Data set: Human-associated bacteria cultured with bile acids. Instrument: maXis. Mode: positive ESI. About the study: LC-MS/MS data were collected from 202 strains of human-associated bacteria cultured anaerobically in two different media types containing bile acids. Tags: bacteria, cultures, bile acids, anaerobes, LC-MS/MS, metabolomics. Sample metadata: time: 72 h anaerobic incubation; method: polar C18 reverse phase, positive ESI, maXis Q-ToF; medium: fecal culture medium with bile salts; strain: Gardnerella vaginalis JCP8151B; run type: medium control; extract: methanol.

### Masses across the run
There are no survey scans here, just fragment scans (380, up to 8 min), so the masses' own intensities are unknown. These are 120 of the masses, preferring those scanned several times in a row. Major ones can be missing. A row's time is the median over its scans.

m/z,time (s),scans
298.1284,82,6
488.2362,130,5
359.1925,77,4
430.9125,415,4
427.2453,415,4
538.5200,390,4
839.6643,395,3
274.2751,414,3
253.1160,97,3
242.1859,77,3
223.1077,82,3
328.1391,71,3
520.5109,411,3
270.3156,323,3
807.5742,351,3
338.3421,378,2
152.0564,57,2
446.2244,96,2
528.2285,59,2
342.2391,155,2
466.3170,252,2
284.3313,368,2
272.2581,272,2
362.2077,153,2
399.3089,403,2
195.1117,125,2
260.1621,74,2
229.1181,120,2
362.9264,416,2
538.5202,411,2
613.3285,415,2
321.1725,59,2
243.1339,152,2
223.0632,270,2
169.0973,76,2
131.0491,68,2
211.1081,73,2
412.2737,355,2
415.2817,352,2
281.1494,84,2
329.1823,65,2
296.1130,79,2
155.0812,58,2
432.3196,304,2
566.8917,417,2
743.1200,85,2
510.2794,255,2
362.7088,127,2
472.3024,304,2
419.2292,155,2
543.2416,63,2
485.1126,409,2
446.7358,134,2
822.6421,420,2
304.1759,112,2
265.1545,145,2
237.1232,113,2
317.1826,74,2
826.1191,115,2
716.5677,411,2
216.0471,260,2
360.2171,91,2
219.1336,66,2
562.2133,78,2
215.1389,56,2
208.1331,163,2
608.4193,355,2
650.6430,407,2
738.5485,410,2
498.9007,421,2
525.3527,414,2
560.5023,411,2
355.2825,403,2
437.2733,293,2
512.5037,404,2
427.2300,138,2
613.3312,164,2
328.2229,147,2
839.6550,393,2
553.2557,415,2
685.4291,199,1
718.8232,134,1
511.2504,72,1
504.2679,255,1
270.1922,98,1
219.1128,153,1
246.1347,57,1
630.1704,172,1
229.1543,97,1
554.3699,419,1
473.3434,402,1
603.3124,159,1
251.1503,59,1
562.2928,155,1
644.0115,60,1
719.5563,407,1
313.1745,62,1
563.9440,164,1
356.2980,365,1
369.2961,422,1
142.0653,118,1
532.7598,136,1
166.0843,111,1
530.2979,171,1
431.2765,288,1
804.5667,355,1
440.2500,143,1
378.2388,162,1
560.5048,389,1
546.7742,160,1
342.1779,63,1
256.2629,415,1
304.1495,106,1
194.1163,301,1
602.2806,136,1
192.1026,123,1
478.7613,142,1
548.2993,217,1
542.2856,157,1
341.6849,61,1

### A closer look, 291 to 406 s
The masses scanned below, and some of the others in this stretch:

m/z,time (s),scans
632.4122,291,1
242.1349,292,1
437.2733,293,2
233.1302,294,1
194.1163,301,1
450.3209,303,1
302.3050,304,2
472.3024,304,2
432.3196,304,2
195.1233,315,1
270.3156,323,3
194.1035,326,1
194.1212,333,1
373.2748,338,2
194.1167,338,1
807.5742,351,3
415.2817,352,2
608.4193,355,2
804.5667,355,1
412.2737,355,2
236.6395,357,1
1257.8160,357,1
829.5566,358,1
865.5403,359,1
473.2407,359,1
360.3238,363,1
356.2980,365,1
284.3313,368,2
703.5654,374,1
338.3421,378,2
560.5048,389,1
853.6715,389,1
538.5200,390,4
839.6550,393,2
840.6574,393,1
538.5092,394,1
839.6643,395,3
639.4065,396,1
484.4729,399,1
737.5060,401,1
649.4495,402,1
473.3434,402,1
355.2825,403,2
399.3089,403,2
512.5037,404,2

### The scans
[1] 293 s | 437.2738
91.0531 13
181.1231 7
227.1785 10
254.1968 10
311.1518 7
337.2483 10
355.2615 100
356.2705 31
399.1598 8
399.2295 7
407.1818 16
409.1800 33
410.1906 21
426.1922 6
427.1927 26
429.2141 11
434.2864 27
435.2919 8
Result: Tentative composition C25H41O4S+. A better scan would help confirm this.
Fragment ions: 356.2705 C24H36O2+• | 355.2615 C24H35O2+ | 227.1785 C17H23+ | 181.1231 C11H17O2+ | 91.0531 C7H7+

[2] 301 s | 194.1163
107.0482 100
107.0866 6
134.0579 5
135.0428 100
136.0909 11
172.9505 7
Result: The ion is C11H16NO2+. A better scan would help confirm this.

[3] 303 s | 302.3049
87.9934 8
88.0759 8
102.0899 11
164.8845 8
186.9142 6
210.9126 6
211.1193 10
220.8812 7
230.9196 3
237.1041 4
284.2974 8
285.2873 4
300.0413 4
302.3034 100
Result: Tentative composition C18H40NO2+.

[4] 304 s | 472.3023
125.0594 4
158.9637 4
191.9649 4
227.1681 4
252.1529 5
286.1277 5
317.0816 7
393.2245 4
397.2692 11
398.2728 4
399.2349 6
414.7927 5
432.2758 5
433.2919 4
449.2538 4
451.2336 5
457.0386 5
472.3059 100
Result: The ion is C26H43NNaO5+. A better scan would help confirm this.

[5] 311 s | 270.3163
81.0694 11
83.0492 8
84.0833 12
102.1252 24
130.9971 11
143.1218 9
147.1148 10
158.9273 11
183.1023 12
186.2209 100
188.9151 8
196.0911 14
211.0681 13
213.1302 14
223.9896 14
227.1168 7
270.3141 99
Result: Tentative composition C18H40N+.

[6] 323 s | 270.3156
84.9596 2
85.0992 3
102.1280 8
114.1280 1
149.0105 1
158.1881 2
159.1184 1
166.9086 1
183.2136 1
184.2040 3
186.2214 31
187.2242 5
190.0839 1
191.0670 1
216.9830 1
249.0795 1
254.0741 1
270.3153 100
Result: The ion is C18H40N+. A better scan would help confirm this.
Fragment ions: 270.3153 C18H40N+ precursor | 186.2214 C12H28N+ (loss of C6H12) | 114.1280 C7H16N+ | 102.1280 C6H16N+

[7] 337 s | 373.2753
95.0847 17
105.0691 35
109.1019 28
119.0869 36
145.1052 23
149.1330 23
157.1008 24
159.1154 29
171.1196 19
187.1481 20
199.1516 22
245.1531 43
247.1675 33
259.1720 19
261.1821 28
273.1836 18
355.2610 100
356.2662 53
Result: The ion is C24H37O3+.

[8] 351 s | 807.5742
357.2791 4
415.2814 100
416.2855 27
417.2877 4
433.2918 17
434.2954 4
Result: The ion is C48H80NaO8+. Class: Steroids and steroid derivatives.
Fragment ions: 357.2791 C24H37O2+

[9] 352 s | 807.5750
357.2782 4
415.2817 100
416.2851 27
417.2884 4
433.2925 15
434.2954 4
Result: The ion is C48H80NaO8+. Class: Steroids and steroid derivatives.
Fragment ions: 357.2782 C24H37O2+

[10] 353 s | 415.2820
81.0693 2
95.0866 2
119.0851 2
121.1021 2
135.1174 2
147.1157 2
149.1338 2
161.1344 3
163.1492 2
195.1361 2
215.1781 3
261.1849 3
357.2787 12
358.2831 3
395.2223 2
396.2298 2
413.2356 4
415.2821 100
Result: ChenoDeoxyCholic acid, CC(CCC(=O)O)C1CCC2C3C(O)CC4CC(O)CCC4(C)C3CCC12C or a close isomer (C24H40O4, [M+Na]+). Class: Steroids and steroid derivatives.
Fragment ions: 415.2821 C24H40NaO4+ precursor | 357.2787 C24H37O2+ | 261.1849 C17H25O2+ | 215.1781 C16H23+ | 195.1361 C10H20NaO2+ | 147.1157 C11H15+ | 135.1174 C10H15+ | 119.0851 C9H11+ | 81.0693 C6H9+

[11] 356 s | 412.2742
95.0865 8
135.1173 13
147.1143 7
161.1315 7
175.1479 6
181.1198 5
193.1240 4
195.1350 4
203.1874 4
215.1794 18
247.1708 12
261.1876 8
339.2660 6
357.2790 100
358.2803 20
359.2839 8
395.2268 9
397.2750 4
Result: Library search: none. No formula scored well. Low-mass fragments fit 161.1315 C12H17+, 135.1173 C10H15+.

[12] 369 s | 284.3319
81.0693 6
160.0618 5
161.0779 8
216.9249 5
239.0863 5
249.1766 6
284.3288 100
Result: Tentative composition C19H42N+. A better scan would help confirm this.

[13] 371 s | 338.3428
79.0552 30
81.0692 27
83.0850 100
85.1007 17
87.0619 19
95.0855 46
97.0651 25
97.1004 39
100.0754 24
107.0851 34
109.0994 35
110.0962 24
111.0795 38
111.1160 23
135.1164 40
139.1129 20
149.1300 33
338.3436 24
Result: The ion is C22H44NO+.
Fragment ions: 338.3436 C22H44NO+ precursor | 135.1164 C10H15+ | 111.1160 C8H15+ | 111.0795 C7H11O+ | 110.0962 C7H12N+ | 107.0851 C8H11+ | 100.0754 C5H10NO+ | 97.1004 C7H13+ | 97.0651 C6H9O+ | 95.0855 C7H11+ | 85.1007 C6H13+ | 83.0850 C6H11+ | 81.0692 C6H9+

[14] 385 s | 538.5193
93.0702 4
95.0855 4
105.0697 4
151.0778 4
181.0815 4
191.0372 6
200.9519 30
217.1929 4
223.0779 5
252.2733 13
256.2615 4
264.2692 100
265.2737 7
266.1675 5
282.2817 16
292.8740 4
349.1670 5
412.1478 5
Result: Probably Cer 34:1;O2, C34H67NO3, as [M+H]+.
Fragment ions: 264.2692 C18H34N+

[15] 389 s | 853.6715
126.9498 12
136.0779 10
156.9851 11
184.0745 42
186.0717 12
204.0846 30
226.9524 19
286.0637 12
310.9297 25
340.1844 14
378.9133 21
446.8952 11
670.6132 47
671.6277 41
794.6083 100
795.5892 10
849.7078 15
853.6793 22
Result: Tentative composition C47H95N2NaO7P+. A better scan would help confirm this.

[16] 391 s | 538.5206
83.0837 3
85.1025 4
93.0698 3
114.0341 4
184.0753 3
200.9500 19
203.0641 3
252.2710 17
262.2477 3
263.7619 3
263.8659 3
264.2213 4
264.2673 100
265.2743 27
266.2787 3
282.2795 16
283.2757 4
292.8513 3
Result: ceramide; Cer 18:1;O2/16:0; C34H67NO3; [M+H]+. Double-bond positions are not determined.
Fragment ions: 282.2795 C18H36NO+ | 264.2673 C18H34N+

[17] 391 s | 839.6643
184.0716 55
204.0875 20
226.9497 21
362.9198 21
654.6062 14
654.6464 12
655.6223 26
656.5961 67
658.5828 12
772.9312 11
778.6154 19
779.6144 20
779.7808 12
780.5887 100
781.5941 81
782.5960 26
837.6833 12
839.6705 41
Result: A weak lead: SM 41:1;O3, C46H93N2O7P, [M+Na]+.
Fragment ions: 780.5887 C43H84NNaO7P+ (loss of C3H9N)

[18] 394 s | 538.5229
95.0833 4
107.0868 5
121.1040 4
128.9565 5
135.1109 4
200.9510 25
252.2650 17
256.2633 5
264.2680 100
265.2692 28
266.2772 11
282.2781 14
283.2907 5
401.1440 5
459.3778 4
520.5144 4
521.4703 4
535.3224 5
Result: A weak lead: Cer 34:1;O2, C34H67NO3, [M+H]+. A better scan would help confirm this.
Fragment ions: 282.2781 C18H36NO+ | 264.2680 C18H34N+ | 256.2633 C16H34NO+

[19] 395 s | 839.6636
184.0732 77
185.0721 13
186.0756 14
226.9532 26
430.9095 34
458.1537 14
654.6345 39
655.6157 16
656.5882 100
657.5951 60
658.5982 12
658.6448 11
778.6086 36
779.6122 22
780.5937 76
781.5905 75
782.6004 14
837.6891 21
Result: A weak lead: SM 41:1;O3, C46H93N2O7P, [M+Na]+.
Fragment ions: 778.6086 C44H86NNaO6P+ (loss of C2H7NO)

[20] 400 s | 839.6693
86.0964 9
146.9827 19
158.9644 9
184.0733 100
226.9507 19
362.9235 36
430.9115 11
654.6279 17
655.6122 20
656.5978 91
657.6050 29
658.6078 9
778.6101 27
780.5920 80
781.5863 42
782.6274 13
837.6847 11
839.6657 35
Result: A weak lead: PC O-40:5, C48H88NO7P, [M+NH4]+. A better scan would help confirm this.
Fragment ions: 839.6657 C48H92N2O7P+ precursor | 782.6274 C45H87N2O6P+• | 781.5863 C44H82N2O7P+ (loss of C4H10) | 780.5920 C45H83NO7P+ (loss of C3H9N) | 778.6101 C46H85NO6P+ (loss of C2H7NO) | 656.5978 C43H78NO3+ | 184.0733 C5H15NO4P+ | 86.0964 C5H12N+

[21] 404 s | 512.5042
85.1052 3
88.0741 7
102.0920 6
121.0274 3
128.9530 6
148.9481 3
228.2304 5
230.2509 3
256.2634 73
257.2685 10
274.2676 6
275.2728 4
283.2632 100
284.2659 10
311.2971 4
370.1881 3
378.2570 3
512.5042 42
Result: The ion is C32H66NO3+. A better scan would help confirm this.
Fragment ions: 512.5042 C32H66NO3+ precursor | 283.2632 C18H35O2+ | 256.2634 C16H34NO+ | 102.0920 C5H12NO+

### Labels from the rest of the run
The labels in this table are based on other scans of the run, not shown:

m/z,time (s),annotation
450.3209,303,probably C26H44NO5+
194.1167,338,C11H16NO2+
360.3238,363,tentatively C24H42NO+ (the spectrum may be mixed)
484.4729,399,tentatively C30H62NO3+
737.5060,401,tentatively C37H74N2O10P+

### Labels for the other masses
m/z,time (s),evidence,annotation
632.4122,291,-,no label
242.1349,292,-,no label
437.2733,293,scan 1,tentatively C25H41O4S+
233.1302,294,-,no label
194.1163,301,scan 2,probably C11H16NO2+
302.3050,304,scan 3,tentatively C18H40NO2+
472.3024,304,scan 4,probably C26H43NNaO5+
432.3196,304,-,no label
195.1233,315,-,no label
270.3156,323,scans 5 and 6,tentatively C18H40N+
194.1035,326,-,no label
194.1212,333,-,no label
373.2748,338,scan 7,probably C24H37O3+
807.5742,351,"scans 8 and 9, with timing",probably [2M+Na]+ of the molecule that gives 415.2817 (ChenoDeoxyCholic acid or an isomer)
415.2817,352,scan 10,"ChenoDeoxyCholic acid or an isomer, C24H40O4 [M+Na]+"
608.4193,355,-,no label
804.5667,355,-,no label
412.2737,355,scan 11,no label
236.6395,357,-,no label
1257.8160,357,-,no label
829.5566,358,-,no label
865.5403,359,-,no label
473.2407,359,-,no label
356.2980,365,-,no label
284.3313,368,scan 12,tentatively C19H42N+
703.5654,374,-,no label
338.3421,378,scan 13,C22H44NO+
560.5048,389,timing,probably [M+Na]+ of the molecule that gives 538.5200 (likely Cer 34:1;O2)
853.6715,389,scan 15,tentatively C47H95N2NaO7P+
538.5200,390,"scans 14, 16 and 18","likely Cer 34:1;O2, C34H67NO3 [M+H]+"
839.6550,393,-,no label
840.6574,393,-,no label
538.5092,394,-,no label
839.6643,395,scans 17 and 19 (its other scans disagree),"tentatively SM 41:1;O3, C46H93N2O7P [M+Na]+"
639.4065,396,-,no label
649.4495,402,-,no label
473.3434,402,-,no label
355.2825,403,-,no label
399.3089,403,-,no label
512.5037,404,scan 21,probably C32H66NO3+

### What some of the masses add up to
- At 352 s, 2 masses probably come from one molecule, ChenoDeoxyCholic acid or an isomer (C24H40O4): 415.2817 [M+Na]+ and 807.5742 [2M+Na]+.
- At 390 s, 2 masses probably come from one molecule, likely Cer 34:1;O2 (C34H67NO3): 538.5200 [M+H]+ and 560.5048 [M+Na]+.